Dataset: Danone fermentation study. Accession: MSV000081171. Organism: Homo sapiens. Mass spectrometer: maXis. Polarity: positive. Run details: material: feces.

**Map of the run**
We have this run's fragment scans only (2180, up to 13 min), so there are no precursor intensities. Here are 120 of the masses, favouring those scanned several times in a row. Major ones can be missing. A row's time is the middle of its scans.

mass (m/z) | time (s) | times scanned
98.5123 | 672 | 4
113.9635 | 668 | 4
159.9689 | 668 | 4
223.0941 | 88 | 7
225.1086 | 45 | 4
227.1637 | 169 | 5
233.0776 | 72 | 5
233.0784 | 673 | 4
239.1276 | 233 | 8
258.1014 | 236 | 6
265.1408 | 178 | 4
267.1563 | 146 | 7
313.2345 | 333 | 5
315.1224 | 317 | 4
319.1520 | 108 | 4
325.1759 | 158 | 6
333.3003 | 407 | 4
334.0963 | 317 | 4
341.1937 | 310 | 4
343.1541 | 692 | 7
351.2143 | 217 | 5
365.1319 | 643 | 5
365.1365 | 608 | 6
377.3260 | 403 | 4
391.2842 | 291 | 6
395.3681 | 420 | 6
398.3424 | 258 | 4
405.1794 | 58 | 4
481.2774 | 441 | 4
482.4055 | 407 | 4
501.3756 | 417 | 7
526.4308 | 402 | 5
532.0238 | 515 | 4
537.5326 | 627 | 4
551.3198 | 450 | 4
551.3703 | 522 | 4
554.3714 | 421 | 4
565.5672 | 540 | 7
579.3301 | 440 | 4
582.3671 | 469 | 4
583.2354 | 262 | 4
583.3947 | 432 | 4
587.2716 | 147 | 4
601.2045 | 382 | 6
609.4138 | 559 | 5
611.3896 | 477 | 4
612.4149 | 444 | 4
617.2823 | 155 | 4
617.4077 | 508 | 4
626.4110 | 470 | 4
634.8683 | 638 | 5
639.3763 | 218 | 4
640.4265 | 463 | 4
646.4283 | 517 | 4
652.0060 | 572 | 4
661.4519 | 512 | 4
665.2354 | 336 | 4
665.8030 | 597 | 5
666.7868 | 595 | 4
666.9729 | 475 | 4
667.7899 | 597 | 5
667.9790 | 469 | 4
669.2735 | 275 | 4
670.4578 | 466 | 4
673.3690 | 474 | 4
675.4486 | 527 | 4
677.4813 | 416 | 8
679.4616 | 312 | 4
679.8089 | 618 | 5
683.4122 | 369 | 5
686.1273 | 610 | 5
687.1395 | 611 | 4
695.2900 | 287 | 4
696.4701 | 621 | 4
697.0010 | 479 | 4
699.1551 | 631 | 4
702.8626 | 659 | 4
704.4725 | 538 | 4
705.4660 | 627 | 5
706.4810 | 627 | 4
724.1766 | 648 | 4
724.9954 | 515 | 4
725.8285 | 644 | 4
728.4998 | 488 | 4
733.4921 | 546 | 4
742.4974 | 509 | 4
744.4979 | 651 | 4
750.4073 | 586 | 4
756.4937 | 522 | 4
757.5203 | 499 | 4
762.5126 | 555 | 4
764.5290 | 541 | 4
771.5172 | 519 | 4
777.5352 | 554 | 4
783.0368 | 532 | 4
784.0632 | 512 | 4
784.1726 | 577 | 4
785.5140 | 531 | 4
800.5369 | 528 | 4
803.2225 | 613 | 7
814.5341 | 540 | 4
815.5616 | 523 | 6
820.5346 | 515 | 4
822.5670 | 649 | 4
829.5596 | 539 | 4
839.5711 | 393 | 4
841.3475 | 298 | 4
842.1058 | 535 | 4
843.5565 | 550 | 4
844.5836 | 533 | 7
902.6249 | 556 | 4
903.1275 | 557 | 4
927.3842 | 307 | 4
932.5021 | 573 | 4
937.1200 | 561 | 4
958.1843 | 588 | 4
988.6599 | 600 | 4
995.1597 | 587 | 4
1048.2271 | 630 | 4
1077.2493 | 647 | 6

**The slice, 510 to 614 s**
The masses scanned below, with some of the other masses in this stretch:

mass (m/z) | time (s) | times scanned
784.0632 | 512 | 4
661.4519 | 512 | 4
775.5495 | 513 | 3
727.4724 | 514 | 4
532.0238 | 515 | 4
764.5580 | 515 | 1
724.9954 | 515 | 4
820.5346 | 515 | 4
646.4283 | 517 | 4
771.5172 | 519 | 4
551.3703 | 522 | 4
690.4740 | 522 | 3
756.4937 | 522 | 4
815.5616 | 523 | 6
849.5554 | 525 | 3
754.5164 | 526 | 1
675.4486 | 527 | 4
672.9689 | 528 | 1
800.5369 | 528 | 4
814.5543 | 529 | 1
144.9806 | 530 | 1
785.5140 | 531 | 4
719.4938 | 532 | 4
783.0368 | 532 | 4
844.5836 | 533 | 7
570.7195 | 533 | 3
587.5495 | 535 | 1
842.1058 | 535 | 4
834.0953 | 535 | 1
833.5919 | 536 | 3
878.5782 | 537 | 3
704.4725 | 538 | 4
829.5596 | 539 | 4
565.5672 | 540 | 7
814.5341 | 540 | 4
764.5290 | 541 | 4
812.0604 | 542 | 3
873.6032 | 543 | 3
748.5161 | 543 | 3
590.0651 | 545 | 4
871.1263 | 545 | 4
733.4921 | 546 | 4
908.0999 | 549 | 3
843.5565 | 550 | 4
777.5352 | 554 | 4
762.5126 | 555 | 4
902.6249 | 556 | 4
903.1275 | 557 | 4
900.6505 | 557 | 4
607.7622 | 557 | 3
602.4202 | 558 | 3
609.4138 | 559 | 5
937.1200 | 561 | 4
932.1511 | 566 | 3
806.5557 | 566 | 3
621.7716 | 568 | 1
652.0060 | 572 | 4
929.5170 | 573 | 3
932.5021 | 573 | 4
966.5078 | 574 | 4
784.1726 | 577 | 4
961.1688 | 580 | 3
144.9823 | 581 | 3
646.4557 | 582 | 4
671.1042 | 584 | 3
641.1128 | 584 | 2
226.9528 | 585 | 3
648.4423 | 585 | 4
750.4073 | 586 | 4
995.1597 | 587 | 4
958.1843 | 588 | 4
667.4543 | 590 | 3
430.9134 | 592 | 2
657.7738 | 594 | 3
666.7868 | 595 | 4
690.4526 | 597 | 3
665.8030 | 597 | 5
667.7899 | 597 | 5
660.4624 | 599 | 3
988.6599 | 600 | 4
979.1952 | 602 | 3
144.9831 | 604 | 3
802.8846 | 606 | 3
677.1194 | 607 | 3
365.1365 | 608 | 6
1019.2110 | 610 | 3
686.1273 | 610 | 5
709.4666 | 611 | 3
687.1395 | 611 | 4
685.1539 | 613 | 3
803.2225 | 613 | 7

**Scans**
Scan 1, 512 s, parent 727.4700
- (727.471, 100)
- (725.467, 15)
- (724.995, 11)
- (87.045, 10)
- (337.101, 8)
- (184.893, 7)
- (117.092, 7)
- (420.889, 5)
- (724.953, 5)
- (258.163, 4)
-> By mass alone: 117.092 C6H13O2+, 87.045 C4H7O2+.

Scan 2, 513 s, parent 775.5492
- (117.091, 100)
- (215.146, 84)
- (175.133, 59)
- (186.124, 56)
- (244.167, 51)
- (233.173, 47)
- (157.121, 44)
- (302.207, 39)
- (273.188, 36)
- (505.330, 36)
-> By mass alone: 117.091 C6H13O2+.

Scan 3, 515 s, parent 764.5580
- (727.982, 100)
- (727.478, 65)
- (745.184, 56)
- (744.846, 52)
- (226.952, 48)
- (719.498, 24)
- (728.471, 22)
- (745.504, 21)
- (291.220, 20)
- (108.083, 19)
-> Ion formula probably C44H79NO7P+. This scan alone may not settle the call. Much of the strong signal is not assigned to this ion.

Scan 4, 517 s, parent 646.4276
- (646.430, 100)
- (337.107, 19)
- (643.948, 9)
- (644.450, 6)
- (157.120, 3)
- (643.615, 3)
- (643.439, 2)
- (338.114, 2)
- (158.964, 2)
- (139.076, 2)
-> By mass alone: 139.076 C8H11O2+.

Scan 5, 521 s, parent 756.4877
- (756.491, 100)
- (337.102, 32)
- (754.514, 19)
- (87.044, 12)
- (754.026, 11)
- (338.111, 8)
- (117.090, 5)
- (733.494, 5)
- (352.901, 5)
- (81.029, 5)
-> Ion formula probably C40H70NO12+. This scan alone may not settle the call.

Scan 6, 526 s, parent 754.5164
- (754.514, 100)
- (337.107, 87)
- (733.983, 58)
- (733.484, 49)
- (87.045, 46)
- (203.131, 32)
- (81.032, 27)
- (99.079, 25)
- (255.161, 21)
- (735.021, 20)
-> By mass alone: 87.045 C4H7O2+.

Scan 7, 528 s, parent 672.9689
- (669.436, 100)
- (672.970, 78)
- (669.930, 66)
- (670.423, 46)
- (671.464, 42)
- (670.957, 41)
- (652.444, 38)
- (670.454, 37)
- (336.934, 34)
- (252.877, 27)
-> No annotation.

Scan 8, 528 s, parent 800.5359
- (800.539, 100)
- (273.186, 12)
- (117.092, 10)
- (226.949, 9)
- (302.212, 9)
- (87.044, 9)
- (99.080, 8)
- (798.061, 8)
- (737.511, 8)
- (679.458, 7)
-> By mass alone: 117.092 C6H13O2+, 87.044 C4H7O2+.

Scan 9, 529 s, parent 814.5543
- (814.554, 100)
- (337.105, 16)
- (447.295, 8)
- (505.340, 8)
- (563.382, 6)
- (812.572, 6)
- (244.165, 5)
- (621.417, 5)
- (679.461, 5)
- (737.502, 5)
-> Ion formula probably C42H82NNaO10P+. This scan alone may not settle the call.

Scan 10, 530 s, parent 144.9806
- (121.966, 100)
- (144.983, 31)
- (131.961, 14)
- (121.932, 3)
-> Reads as inorganic or metal-containing ion. Confidence 0.80.

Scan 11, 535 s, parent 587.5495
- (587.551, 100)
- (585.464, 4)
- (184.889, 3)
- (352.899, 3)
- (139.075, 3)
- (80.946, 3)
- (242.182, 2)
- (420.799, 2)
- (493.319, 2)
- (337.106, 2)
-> Ion formula probably C36H72N2NaO2+. Another ion of the same compound would help confirm this.

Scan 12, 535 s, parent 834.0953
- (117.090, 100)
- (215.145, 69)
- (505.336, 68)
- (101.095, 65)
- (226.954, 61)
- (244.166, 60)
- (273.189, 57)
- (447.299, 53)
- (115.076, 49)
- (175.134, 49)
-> By mass alone: 115.076 C6H11O2+.

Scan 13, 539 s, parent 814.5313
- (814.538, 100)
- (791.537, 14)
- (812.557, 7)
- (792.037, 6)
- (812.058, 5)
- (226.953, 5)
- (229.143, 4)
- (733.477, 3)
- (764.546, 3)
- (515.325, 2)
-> Not annotated.

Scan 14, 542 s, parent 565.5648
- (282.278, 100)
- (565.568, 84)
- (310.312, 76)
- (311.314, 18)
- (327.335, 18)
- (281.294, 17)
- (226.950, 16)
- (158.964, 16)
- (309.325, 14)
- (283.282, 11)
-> Likely N-[2-(hexadecanoylamino)ethyl]octadecanamide, CCCCCCCCCCCCCCCCCC(=O)NCCNC(=O)CCCCCCCCCCCCCCC or a close isomer (C36H72N2O2, [M+H]+). This scan alone may not settle the call. Confidence 0.71.
Peak formulas, by exact mass:
- 281.294: C18H37N2+
- 282.278: C18H36NO+
- 309.325: C20H41N2+
- 327.335: C20H43N2O+
- 565.568: precursor

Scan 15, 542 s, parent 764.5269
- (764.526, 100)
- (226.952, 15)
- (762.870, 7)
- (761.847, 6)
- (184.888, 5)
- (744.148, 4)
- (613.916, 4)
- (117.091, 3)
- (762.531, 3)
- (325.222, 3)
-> Ion formula probably C43H75NO8P+. This scan alone may not settle the call.

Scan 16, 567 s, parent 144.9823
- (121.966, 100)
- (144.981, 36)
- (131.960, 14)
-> Reads as inorganic or metal-containing ion. Confidence 0.80.

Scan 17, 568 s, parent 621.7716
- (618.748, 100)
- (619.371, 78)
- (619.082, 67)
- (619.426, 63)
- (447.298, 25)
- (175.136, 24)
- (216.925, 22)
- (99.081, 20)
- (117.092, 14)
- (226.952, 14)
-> By mass alone: 117.092 C6H13O2+, 99.081 C6H11O+.

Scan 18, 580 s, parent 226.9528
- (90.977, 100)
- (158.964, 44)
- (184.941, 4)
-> Reads as salt cluster ion. Confidence 0.97.

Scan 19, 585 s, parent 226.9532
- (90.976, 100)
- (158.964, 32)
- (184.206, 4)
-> Reads as salt cluster ion. Confidence 0.97.

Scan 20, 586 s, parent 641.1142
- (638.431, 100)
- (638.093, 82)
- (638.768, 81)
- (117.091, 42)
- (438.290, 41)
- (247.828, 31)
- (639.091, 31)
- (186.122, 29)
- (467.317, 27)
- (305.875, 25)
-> Ion formula probably C30H25O16+. This scan alone may not settle the call. Much of the strong signal is not assigned to this ion.

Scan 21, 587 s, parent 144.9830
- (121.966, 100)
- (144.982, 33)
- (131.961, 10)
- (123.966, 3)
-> Ion formula probably C5H2N2NaS+. This scan alone may not settle the call. Much of the strong signal is not assigned to this ion.

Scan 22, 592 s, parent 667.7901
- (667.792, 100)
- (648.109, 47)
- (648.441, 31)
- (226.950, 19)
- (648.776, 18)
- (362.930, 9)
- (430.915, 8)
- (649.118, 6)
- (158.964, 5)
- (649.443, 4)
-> Reads as inorganic or metal-containing ion. This scan alone may not settle the call. Confidence 0.78.

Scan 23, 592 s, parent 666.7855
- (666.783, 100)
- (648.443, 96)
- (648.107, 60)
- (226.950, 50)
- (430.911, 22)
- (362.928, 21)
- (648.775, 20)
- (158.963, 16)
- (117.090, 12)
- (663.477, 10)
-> Reads as inorganic or metal-containing ion. This scan alone may not settle the call. Confidence 0.73.

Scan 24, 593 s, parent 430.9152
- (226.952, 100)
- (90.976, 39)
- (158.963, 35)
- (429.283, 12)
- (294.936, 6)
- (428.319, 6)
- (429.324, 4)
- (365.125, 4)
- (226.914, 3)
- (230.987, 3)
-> Reads as salt cluster ion. Confidence 0.80.

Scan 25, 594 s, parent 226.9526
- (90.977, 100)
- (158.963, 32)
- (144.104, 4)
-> Reads as salt cluster ion. Confidence 0.97.

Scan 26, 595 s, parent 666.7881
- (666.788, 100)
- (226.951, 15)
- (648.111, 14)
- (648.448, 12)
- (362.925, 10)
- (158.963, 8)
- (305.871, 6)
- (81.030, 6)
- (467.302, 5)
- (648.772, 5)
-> Reads as inorganic or metal-containing ion. This scan alone may not settle the call. Confidence 0.78.

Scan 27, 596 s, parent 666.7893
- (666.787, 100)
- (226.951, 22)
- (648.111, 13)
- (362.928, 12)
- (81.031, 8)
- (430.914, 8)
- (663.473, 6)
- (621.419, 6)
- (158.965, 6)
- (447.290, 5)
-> Reads as inorganic or metal-containing ion. Confidence 0.80.

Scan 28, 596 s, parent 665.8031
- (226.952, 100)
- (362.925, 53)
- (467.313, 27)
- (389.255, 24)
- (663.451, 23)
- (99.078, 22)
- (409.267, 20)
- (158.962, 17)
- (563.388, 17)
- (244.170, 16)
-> Reads as inorganic or metal-containing ion. This scan alone may not settle the call. Confidence 0.78.

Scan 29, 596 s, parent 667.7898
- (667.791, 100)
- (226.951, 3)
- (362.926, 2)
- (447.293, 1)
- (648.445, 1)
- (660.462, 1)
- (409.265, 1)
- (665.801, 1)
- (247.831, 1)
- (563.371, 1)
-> Reads as inorganic or metal-containing ion. This scan alone may not settle the call. Confidence 0.78.

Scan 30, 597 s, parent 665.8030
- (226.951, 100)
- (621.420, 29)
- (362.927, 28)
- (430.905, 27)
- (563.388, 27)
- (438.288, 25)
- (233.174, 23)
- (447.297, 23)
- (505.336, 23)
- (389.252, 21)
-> Reads as inorganic or metal-containing ion. This scan alone may not settle the call. Confidence 0.78.

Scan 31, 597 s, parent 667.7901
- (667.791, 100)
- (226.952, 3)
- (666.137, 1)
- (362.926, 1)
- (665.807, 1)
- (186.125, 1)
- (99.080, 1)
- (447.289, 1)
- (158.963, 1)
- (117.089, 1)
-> Reads as inorganic or metal-containing ion. This scan alone may not settle the call. Confidence 0.78.

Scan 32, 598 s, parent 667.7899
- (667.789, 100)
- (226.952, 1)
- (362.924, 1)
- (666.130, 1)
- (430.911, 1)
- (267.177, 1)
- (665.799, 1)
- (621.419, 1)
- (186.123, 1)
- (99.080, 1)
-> Reads as inorganic or metal-containing ion. This scan alone may not settle the call. Confidence 0.78.

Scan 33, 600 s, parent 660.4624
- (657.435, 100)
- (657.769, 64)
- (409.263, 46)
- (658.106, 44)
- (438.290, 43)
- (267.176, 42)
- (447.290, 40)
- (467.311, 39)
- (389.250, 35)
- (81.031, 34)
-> No confident match or formula.

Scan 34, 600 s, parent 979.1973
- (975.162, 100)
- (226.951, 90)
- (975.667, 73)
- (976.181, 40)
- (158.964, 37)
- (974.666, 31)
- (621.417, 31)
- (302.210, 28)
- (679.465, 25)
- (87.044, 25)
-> By mass alone: 87.044 C4H7O2+.

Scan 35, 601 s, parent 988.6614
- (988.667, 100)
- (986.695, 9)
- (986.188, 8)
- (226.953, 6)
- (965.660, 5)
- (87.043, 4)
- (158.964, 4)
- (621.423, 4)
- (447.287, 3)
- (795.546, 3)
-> By mass alone: 87.043 C4H7O2+.

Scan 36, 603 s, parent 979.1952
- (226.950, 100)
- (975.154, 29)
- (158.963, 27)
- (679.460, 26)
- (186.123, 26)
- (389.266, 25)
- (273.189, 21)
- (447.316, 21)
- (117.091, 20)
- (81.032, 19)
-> By mass alone: 117.091 C6H13O2+.

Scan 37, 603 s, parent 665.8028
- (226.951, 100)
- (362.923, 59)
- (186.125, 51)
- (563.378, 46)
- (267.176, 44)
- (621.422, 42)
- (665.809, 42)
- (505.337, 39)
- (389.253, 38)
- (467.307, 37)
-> Reads as inorganic or metal-containing ion. This scan alone may not settle the call. Confidence 0.78.

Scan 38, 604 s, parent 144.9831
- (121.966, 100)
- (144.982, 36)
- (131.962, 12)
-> Ion formula probably C5H2N2NaS+. This scan alone may not settle the call. Much of the strong signal is not assigned to this ion.

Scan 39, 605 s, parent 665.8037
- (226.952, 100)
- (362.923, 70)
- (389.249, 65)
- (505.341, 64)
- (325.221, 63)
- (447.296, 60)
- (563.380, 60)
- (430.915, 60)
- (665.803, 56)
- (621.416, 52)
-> Reads as inorganic or metal-containing ion. This scan alone may not settle the call. Confidence 0.78.

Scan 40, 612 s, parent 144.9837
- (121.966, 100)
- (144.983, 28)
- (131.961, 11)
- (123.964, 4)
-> Ion formula probably C5H2N2NaS+. This scan alone may not settle the call. Much of the strong signal is not assigned to this ion.

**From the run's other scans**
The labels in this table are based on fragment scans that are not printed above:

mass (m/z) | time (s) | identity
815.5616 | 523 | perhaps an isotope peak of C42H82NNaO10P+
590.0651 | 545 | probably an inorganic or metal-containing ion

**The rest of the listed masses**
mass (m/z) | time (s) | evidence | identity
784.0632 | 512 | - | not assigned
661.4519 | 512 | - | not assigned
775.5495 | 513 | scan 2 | not assigned
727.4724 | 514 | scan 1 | not assigned
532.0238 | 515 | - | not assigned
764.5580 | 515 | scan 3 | tentatively C44H79NO7P+ (the spectrum may be mixed)
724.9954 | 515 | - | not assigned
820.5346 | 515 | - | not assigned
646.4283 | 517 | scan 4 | not assigned
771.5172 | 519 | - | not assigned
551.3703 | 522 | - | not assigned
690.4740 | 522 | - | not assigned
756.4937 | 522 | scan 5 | tentatively C40H70NO12+
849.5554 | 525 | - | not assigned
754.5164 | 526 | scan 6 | not assigned
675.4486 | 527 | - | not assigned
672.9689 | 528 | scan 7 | not assigned
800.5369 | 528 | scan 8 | not assigned
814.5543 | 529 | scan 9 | tentatively C42H82NNaO10P+
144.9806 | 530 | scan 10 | probably an inorganic or metal-containing ion
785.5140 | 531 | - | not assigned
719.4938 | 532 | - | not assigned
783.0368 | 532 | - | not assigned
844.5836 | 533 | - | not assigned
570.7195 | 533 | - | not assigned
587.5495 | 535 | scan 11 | tentatively C36H72N2NaO2+
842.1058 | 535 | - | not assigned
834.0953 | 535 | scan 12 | not assigned
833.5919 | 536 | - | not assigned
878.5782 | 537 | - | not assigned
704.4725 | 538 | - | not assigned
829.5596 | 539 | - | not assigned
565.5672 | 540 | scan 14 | likely N-[2-(hexadecanoylamino)ethyl]octadecanamide or an isomer, C36H72N2O2 [M+H]+, usually a lab contaminant
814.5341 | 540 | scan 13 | not assigned
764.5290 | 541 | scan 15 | tentatively C43H75NO8P+
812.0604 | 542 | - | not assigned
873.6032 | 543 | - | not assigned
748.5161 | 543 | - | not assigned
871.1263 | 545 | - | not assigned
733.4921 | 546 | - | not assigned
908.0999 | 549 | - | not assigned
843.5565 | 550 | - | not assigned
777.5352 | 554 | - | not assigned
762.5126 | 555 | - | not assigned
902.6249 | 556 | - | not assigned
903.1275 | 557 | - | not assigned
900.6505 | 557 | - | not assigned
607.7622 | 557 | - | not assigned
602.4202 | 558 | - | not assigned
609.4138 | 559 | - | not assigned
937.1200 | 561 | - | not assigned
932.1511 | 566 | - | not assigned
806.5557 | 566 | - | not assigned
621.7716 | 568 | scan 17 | not assigned
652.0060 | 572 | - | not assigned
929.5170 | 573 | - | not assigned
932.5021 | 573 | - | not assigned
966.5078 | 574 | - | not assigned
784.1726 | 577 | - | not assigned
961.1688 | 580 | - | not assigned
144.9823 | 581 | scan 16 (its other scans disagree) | probably an inorganic or metal-containing ion
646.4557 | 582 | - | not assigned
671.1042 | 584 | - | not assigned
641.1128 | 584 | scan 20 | tentatively C30H25O16+ (the spectrum may be mixed)
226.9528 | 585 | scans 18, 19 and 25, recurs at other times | probably a salt cluster ion (perhaps background, or a peak's tail)
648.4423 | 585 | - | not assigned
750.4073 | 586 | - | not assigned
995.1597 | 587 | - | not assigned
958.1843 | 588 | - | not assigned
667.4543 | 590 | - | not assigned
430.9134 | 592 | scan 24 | probably a salt cluster ion
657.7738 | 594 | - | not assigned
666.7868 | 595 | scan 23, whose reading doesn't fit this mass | not assigned
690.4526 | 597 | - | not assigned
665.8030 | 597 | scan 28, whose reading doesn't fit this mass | not assigned
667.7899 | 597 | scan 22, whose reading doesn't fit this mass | not assigned
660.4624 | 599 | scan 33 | not assigned
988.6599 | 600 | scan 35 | not assigned
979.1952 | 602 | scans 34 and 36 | not assigned
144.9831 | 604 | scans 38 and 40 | tentatively C5H2N2NaS+ (the spectrum may be mixed)
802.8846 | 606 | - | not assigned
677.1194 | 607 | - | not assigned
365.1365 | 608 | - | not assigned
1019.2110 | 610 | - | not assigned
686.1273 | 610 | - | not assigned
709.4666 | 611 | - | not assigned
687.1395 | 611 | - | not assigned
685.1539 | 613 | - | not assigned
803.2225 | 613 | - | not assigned